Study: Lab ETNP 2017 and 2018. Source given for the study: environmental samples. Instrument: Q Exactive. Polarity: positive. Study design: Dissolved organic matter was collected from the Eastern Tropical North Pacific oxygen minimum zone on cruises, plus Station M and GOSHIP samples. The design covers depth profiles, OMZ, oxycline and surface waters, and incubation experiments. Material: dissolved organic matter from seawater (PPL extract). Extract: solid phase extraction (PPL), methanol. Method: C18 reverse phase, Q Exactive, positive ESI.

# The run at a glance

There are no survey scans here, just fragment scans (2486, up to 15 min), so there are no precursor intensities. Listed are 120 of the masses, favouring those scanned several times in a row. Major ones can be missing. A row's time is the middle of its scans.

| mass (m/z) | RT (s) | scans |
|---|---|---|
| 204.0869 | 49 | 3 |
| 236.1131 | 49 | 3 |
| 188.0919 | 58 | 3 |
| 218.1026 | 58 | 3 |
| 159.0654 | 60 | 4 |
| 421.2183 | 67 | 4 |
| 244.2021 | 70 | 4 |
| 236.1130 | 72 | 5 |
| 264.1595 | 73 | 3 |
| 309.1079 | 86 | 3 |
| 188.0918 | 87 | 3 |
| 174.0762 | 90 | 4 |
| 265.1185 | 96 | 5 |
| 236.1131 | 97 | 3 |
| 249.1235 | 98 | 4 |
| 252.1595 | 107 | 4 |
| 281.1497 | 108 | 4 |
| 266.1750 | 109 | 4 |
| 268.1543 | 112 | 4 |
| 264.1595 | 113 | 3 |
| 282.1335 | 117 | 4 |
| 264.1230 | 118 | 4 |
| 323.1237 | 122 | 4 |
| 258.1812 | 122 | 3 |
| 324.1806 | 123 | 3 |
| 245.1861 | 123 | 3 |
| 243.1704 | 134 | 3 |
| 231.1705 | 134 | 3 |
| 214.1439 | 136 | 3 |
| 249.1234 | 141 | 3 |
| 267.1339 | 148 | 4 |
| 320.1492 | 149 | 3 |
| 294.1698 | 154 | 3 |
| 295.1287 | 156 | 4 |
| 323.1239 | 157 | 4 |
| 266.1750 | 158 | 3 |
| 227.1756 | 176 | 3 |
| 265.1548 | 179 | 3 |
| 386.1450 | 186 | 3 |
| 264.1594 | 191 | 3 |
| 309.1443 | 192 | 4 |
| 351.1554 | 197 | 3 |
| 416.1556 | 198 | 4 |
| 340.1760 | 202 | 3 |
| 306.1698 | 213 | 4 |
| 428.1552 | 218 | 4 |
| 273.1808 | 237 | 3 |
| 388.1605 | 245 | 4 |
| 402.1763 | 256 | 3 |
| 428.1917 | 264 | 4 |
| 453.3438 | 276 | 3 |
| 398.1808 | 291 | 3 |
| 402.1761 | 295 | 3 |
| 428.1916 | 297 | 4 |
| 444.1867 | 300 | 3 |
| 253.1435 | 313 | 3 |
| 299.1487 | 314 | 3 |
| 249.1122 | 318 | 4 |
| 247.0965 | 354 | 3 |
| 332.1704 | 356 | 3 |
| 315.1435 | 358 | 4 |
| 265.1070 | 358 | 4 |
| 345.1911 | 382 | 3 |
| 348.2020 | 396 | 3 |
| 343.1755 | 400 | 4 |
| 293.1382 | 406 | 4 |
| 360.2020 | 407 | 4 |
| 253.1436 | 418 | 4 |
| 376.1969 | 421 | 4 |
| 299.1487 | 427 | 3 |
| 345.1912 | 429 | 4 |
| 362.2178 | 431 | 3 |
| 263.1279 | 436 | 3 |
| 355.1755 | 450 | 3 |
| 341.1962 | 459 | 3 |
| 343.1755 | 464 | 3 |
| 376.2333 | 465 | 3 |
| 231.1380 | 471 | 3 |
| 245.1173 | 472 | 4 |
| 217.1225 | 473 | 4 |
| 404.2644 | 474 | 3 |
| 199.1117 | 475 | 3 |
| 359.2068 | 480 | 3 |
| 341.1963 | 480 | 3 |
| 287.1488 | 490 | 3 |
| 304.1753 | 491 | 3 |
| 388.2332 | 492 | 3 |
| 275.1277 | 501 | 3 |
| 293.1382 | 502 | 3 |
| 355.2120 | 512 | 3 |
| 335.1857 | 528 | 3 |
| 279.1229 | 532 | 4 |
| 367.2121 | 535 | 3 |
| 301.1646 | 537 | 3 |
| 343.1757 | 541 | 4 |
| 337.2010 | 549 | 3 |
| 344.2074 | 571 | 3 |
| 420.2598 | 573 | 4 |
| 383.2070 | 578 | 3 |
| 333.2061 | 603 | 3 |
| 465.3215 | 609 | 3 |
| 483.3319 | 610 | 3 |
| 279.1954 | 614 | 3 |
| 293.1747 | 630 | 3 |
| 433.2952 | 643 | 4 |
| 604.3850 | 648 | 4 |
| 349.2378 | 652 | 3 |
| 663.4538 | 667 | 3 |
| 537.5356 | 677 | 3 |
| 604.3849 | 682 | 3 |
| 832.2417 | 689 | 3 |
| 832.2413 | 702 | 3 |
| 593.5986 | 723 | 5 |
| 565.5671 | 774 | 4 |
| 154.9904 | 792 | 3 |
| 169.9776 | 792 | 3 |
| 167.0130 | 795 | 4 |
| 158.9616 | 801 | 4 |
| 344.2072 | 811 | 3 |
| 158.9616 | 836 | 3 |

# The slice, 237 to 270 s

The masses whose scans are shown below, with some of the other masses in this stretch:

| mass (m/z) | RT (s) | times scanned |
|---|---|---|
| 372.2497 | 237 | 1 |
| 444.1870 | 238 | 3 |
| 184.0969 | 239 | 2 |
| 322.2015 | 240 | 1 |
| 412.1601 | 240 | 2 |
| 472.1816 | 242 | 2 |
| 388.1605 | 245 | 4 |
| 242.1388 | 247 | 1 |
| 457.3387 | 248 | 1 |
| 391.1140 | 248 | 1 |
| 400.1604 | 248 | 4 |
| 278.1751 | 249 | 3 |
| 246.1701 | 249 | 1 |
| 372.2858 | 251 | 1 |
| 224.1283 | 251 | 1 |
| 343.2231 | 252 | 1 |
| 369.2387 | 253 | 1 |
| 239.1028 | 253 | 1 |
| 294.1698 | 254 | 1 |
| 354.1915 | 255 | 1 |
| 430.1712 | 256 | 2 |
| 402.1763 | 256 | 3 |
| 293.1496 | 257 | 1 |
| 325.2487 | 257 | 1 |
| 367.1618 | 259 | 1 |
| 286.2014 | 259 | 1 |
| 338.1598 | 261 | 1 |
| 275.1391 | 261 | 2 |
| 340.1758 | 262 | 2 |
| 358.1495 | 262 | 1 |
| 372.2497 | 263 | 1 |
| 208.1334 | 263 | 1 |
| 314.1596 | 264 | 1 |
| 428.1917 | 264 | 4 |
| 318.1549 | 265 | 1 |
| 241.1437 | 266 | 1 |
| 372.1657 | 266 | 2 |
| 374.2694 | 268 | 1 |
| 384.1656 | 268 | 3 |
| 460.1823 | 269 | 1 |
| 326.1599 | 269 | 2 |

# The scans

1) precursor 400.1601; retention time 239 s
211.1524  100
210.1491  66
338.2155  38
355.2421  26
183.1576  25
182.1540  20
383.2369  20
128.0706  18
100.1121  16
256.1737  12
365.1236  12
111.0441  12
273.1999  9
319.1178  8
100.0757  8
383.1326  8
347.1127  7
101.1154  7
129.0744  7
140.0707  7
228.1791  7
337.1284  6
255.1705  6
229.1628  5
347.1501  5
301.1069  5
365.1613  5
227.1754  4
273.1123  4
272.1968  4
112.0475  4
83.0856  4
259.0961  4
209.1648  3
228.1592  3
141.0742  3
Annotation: Ion formula C18H26NO9+; adduct and structure open. Some main peaks are unassigned, so the spectrum may be mixed.

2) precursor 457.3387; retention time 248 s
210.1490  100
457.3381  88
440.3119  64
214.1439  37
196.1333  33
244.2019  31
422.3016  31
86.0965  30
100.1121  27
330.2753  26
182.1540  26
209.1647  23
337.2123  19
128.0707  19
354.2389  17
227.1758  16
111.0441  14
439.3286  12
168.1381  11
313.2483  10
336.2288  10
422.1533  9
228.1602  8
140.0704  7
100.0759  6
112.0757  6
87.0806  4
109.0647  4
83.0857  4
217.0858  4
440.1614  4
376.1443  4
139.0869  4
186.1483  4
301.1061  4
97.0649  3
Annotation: Likely formula C23H44N4O5 ([M+H]+, ion C23H45N4O5+). (p = 0.87).
Fragment ions: 83.0857 C6H11+ | 86.0965 C5H12N+ | 87.0806 C5H11O+ | 100.0759 C5H10NO+ | 100.1121 C6H14N+ | 109.0647 C7H9O+ | 111.0441 C6H7O2+ | 112.0757 C6H10NO+ | 128.0707 C6H10NO2+ | 140.0704 C7H10NO2+ | 168.1381 C10H18NO+ | 182.1540 C11H20NO+ | 196.1333 C11H18NO2+ | 209.1647 C12H21N2O+ | 210.1490 C12H20NO2+ | 214.1439 C11H20NO3+ | 217.0858 C13H13O3+ | 227.1758 C12H23N2O2+ | 228.1602 C12H22NO3+ | 244.2019 C12H26N3O2+ | 313.2483 C17H33N2O3+ (C6H12N2O2 lost) | 330.2753 C17H36N3O3+ (C6H9NO2 lost) | 336.2288 C20H32O4+• | 354.2389 C18H32N3O4+ (C5H13NO lost) | 422.3016 C23H40N3O4+ (H2O + NH3 lost) | 439.3286 C23H43N4O4+ (H2O lost) | 440.3119 C23H42N3O5+ (NH3 lost) | 457.3381 precursor

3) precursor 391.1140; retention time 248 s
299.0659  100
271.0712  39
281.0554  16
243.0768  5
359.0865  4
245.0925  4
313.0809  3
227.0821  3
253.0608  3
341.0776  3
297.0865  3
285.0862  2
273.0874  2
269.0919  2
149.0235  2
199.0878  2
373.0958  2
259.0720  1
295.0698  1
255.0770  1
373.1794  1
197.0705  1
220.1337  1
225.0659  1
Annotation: Likely formula C18H18N2O8 ([M+H]+, ion C18H19N2O8+). (p = 0.92).
Fragment ions: 243.0768 C13H11N2O3+ (C5H8O5 lost) | 271.0712 C14H11N2O4+ (C4H8O4 lost) | 281.0554 C15H9N2O4+ | 299.0659 C15H11N2O5+ (C3H8O3 lost) | 359.0865 C17H15N2O7+ (CH4O lost)

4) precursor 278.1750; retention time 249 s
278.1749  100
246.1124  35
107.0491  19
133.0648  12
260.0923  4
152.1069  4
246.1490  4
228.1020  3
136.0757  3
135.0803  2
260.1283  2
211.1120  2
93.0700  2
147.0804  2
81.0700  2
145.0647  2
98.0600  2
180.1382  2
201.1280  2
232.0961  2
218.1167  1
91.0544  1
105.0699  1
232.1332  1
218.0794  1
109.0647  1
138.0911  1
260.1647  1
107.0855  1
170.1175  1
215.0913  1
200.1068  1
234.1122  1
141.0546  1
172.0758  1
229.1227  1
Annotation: Tentative composition C16H24NO3+.

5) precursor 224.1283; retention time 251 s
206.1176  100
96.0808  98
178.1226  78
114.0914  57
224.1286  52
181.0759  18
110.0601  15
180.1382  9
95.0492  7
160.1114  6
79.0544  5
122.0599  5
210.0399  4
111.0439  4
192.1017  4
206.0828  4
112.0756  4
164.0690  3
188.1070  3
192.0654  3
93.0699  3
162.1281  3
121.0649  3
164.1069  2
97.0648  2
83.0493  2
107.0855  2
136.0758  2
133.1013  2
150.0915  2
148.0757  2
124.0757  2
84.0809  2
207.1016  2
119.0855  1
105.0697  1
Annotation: Ion formula C12H18NO3+; adduct and structure open. (p = 1.00).
Fragment ions: 79.0544 C6H7+ (C6H11NO3 lost) | 95.0492 C6H7O+ (C6H11NO2 lost) | 96.0808 C6H10N+ (C6H8O3 lost) | 110.0601 C6H8NO+ (C6H10O2 lost) | 114.0914 C6H12NO+ (C6H6O2 lost) | 122.0599 C7H8NO+ (C5H10O2 lost) | 160.1114 C11H14N+ (CH2O2 + H2O lost) | 178.1226 C11H16NO+ (CH2O2 lost) | 180.1382 C11H18NO+ (CO2 lost) | 206.1176 C12H16NO2+ (H2O lost) | 224.1286 precursor

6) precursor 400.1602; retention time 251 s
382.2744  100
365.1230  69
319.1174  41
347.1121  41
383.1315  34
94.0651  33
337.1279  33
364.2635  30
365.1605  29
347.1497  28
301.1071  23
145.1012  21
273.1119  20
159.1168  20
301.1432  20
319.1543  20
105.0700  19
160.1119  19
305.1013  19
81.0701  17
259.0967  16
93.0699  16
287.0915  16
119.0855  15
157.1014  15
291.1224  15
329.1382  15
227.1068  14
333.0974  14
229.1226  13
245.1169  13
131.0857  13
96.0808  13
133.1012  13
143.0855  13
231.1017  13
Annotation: Ion formula C18H26NO9+; adduct and structure open. (p = 0.99).
Fragment ions: 81.0701 C6H9+ | 93.0699 C7H9+ | 105.0700 C8H9+ | 119.0855 C9H11+ | 131.0857 C10H11+ | 133.1012 C10H13+ | 143.0855 C11H11+ | 157.1014 C12H13+ | 159.1168 C12H15+ | 160.1119 C11H14N+ | 227.1068 C15H15O2+ | 229.1226 C15H17O2+ (C3H9NO7 lost) | 231.1017 C14H15O3+ (C4H11NO6 lost) | 245.1169 C15H17O3+ (C3H9NO6 lost) | 259.0967 C15H15O4+ | 273.1119 C16H17O4+ | 287.0915 C16H15O5+ | 291.1224 C16H19O5+ (C2H7NO4 lost) | 301.1071 C17H17O5+ | 305.1013 C16H17O6+ | 319.1174 C17H19O6+ | 333.0974 C17H17O7+ | 337.1279 C17H21O7+ (CH5NO2 lost) | 347.1121 C18H19O7+ (2 H2O + NH3 lost) | 365.1230 C18H21O8+ (H2O + NH3 lost)

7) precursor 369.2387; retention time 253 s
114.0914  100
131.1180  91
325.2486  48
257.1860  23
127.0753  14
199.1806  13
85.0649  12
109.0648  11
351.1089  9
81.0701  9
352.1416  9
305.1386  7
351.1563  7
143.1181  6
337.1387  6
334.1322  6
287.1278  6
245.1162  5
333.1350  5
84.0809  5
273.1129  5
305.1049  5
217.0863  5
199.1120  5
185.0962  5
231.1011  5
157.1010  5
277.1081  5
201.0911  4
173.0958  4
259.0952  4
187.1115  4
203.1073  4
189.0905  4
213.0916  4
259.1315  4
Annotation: Mass differences fit CO2 to 325.2486. Fragments with one fitting formula: 143.1181 C7H15N2O+, 131.1180 C6H15N2O+, 127.0753 C7H11O2+, 114.0914 C6H12NO+, 109.0648 C7H9O+, 85.0649 C5H9O+, 81.0701 C6H9+. Candidate ion formulas, none certain: C19H33N2O5+, score 0.41. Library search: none.

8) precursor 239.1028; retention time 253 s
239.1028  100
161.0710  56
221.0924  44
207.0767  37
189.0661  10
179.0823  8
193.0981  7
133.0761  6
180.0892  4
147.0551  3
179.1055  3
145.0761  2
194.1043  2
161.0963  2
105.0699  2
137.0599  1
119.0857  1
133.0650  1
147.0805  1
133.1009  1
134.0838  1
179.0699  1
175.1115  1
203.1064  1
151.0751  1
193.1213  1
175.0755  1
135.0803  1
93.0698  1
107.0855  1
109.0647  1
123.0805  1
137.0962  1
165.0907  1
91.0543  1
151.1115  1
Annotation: Likely formula C11H14N2O4 ([M+H]+, ion C11H15N2O4+). (p = 0.99).
Candidates for C11H14N2O4 [M+H]+, with the chance of each: 3-[5-(3-methoxy-3-oxopropyl)pyrazin-2-yl]propanoic acid, COC(=O)CCc1cnc(CCC(=O)O)cn1, p=18% | none of these, p=82%
Fragment ions: 133.0761 C8H9N2+ (C3H6O4 lost) | 145.0761 C9H9N2+ (C2H6O4 lost) | 147.0551 C8H7N2O+ (C3H8O3 lost) | 161.0710 C9H9N2O+ (C2H6O3 lost) | 179.0823 C9H11N2O2+ (C2H4O2 lost) | 189.0661 C10H9N2O2+ | 193.0981 C10H13N2O2+ (CH2O2 lost) | 207.0767 C10H11N2O3+ (CH4O lost) | 221.0924 C11H13N2O3+ (H2O lost) | 239.1028 precursor

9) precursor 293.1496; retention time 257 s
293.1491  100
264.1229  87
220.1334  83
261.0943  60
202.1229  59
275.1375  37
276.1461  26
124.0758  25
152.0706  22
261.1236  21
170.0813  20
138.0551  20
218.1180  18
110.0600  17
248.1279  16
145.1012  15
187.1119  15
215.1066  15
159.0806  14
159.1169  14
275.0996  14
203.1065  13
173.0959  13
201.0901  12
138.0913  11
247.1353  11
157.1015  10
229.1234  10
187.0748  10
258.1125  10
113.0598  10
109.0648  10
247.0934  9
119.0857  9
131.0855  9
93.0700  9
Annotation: Ion formula C15H21N2O4+; adduct and structure open. This scan alone may not settle the call. (p = 0.96).
Candidates for C15H20N2O4 [M+H]+, with the chance of each: Bripiodionen, CC(C)C1OC(=C2C(=O)C(CC(N)=O)N=C2O)C=CC1C, p=16% | Epiderstatin, CC1CC(C)C(O)=NC1=CC(=O)CC1CC(=O)N=C(O)C1, p=11% | CC1CC(C)C(O)=C(C(=N)CC2CC(=O)NC(=O)C2)C1=O, p=3% | none of these, p=70%
Fragment ions: 93.0700 C7H9+ | 109.0648 C7H9O+ (C8H12N2O3 lost) | 110.0600 C6H8NO+ (C9H13NO3 lost) | 113.0598 C6H9O2+ (C9H12N2O2 lost) | 119.0857 C9H11+ (C6H10N2O4 lost) | 124.0758 C7H10NO+ (C8H11NO3 lost) | 131.0855 C10H11+ (C5H10N2O4 lost) | 138.0551 C7H8NO2+ (C8H13NO2 lost) | 138.0913 C8H12NO+ (C7H9NO3 lost) | 152.0706 C8H10NO2+ (C7H11NO2 lost) | 157.1015 C12H13+ (C3H8N2O4 lost) | 159.0806 C11H11O+ (C4H10N2O3 lost) | 159.1169 C12H15+ (C3H6N2O4 lost) | 170.0813 C8H12NO3+ (C7H9NO lost) | 173.0959 C12H13O+ (C3H8N2O3 lost) | 187.0748 C12H11O2+ (C3H10N2O2 lost) | 187.1119 C13H15O+ (C2H6N2O3 lost) | 201.0901 C13H13O2+ (C2H8N2O2 lost) | 202.1229 C13H16NO+ (C2H5NO3 lost) | 203.1065 C13H15O2+ (C2H6N2O2 lost) | 215.1066 C14H15O2+ (CH6N2O2 lost) | 218.1180 C13H16NO2+ (C2H5NO2 lost) | 220.1334 C13H18NO2+ (C2H3NO2 lost) | 248.1279 C14H18NO3+ (CH3NO lost) | 258.1125 C15H16NO3+ (H2O + NH3 lost) | 261.1236 C14H17N2O3+ (CH4O lost) | 264.1229 C14H18NO4+ (CH3N lost) | 276.1461 C15H20N2O3+• | 293.1491 precursor

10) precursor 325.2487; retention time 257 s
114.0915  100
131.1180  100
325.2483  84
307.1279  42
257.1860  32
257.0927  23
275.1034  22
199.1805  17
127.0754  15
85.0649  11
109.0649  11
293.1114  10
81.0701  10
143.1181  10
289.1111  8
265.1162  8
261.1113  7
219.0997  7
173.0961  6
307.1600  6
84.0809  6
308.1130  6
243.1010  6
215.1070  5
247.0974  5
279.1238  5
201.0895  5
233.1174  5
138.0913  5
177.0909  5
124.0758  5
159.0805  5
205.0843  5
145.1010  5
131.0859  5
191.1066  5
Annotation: Ion formula C18H33N2O3+; adduct and structure open. (p = 1.00).
Fragment ions: 81.0701 C6H9+ | 84.0809 C5H10N+ | 85.0649 C5H9O+ | 109.0649 C7H9O+ | 114.0915 C6H12NO+ | 124.0758 C7H10NO+ | 127.0754 C7H11O2+ (C11H22N2O lost) | 131.0859 C10H11+ | 131.1180 C6H15N2O+ (C12H18O2 lost) | 138.0913 C8H12NO+ (C10H21NO2 lost) | 143.1181 C7H15N2O+ (C11H18O2 lost) | 159.0805 C11H11O+ | 173.0961 C12H13O+ | 177.0909 C11H13O2+ | 199.1805 C11H23N2O+ (C7H10O2 lost) | 257.1860 C13H25N2O3+ (C5H8 lost) | 325.2483 precursor

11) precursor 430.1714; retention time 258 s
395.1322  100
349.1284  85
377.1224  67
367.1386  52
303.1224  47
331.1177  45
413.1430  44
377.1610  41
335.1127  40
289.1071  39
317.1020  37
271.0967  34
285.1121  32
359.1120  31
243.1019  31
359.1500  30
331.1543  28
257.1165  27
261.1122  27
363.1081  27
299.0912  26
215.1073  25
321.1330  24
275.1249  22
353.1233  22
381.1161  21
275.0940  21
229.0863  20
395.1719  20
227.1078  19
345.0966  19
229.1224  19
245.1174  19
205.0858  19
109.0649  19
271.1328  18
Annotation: Likely formula C19H24O10 ([M+NH4]+, ion C19H28NO10+). (p = 0.96).
Fragment ions: 109.0649 C7H9O+ | 205.0858 C12H13O3+ | 215.1073 C14H15O2+ | 229.0863 C14H13O3+ | 229.1224 C15H17O2+ | 245.1174 C15H17O3+ (C4H11NO7 lost) | 257.1165 C16H17O3+ | 261.1122 C15H17O4+ (C4H11NO6 lost) | 271.0967 C16H15O4+ | 271.1328 C17H19O3+ | 285.1121 C17H17O4+ | 289.1071 C16H17O5+ | 299.0912 C17H15O5+ | 303.1224 C17H19O5+ | 317.1020 C17H17O6+ | 321.1330 C17H21O6+ (C2H7NO4 lost) | 331.1177 C18H19O6+ | 335.1127 C17H19O7+ | 345.0966 C18H17O7+ | 349.1284 C18H21O7+ | 353.1233 C17H21O8+ (C2H7NO2 lost) | 359.1120 C19H19O7+ | 363.1081 C18H19O8+ | 367.1386 C18H23O8+ (CH5NO2 lost) | 377.1224 C19H21O8+ (2 H2O + NH3 lost) | 413.1430 C19H25O10+ (NH3 lost)

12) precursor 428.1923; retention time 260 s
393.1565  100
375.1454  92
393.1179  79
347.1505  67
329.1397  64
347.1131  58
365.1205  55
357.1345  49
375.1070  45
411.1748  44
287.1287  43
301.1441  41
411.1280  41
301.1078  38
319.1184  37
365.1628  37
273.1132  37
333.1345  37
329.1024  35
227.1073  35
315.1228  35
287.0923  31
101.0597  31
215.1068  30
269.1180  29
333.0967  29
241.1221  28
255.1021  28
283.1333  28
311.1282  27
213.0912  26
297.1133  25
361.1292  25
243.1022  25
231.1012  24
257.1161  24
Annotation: Likely formula C20H26O9 ([M+NH4]+, ion C20H30NO9+). (p = 0.96).
Fragment ions: 101.0597 C5H9O2+ | 213.0912 C14H13O2+ | 215.1068 C14H15O2+ | 227.1073 C15H15O2+ | 231.1012 C14H15O3+ (C6H15NO6 lost) | 269.1180 C17H17O3+ | 283.1333 C18H19O3+ | 287.1287 C17H19O4+ | 297.1133 C18H17O4+ | 301.1078 C17H17O5+ | 301.1441 C18H21O4+ | 311.1282 C19H19O4+ | 315.1228 C18H19O5+ | 319.1184 C17H19O6+ | 329.1024 C18H17O6+ | 329.1397 C19H21O5+ | 333.0967 C17H17O7+ | 333.1345 C18H21O6+ | 347.1131 C18H19O7+ | 357.1345 C20H21O6+ | 361.1292 C19H21O7+ | 375.1454 C20H23O7+ (2 H2O + NH3 lost)

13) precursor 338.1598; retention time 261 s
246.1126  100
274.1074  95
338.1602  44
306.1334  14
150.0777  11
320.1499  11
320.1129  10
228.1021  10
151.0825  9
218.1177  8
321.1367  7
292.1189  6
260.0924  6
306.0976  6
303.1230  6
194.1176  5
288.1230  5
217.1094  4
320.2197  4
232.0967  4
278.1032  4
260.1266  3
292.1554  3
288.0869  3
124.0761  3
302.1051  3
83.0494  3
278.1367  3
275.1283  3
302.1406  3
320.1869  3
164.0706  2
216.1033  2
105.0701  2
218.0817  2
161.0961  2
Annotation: Likely formula C17H23NO6 ([M+H]+, ion C17H24NO6+). (p = 0.90).
Fragment ions: 194.1176 C11H16NO2+ (C6H8O4 lost) | 218.1177 C13H16NO2+ (C4H8O4 lost) | 228.1021 C14H14NO2+ | 246.1126 C14H16NO3+ (C3H8O3 lost) | 260.0924 C14H14NO4+ | 274.1074 C15H16NO4+ | 288.1230 C16H18NO4+ | 292.1189 C15H18NO5+ (C2H6O lost) | 303.1230 C17H19O5+ (H2O + NH3 lost) | 306.1334 C16H20NO5+ (CH4O lost) | 320.1499 C17H22NO5+ (H2O lost) | 338.1602 precursor

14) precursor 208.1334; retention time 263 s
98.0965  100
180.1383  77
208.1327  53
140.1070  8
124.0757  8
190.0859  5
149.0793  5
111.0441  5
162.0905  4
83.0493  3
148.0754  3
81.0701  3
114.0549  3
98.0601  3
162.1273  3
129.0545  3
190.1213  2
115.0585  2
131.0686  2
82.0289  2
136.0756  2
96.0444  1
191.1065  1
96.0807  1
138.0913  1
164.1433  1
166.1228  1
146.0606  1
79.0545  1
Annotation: Ion formula C12H18NO2+; adduct and structure open. (p = 0.99).
Fragment ions: 98.0965 C6H12N+ (C6H6O2 lost) | 111.0441 C6H7O2+ (C6H11N lost) | 124.0757 C7H10NO+ (C5H8O lost) | 140.1070 C8H14NO+ (C4H4O lost) | 180.1383 C11H18NO+ (CO lost) | 208.1327 precursor

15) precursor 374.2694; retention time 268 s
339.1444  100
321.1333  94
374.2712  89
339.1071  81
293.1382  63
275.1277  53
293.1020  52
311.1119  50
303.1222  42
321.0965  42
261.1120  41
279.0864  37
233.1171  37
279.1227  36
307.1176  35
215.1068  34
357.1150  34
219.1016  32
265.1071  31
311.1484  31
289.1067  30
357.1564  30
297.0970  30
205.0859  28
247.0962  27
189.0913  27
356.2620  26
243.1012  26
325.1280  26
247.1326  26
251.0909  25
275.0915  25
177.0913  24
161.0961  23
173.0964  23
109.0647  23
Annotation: Fragments with one fitting formula: 109.0647 C7H9O+. No confident formula. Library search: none.

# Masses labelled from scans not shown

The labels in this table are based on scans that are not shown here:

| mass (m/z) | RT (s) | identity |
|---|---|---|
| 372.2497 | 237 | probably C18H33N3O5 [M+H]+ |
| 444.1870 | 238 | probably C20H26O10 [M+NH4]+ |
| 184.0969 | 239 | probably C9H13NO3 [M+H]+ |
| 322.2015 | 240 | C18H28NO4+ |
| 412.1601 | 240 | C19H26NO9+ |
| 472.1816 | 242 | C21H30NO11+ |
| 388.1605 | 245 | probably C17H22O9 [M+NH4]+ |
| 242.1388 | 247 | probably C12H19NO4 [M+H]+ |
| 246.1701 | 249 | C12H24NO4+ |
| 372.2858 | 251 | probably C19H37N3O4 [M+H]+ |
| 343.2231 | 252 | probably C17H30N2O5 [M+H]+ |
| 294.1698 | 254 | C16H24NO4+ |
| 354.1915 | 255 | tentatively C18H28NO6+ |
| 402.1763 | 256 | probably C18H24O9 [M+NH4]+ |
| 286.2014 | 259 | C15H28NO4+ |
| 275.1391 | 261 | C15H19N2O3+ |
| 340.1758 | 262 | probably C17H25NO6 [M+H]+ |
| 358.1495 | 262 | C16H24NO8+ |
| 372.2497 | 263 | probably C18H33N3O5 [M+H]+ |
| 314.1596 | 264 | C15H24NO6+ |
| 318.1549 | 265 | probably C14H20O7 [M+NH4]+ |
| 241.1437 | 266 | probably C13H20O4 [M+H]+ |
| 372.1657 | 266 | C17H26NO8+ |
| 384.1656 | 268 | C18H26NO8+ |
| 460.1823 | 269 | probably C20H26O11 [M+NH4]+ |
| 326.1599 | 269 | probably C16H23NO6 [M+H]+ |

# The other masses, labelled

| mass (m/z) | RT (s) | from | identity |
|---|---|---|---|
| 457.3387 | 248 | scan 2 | probably C23H44N4O5 [M+H]+ |
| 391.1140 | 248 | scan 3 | probably C18H18N2O8 [M+H]+ |
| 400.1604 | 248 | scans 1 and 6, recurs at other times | probably C18H26NO9+ (the spectrum may be mixed) (perhaps background, or a peak's tail) |
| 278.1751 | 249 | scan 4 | tentatively C16H24NO3+ |
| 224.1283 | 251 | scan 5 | C12H18NO3+ |
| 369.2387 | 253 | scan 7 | unassigned |
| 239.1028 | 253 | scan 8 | probably C11H14N2O4 [M+H]+ |
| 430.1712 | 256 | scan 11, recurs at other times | probably C19H24O10 [M+NH4]+ (perhaps background, or a peak's tail) |
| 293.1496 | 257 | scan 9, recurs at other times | probably C15H21N2O4+ (perhaps background, or a peak's tail) |
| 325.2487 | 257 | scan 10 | C18H33N2O3+ |
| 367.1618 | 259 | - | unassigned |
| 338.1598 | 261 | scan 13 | probably C17H23NO6 [M+H]+ |
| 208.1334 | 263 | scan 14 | C12H18NO2+ |
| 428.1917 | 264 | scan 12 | probably C20H26O9 [M+NH4]+ |
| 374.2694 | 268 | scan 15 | unassigned |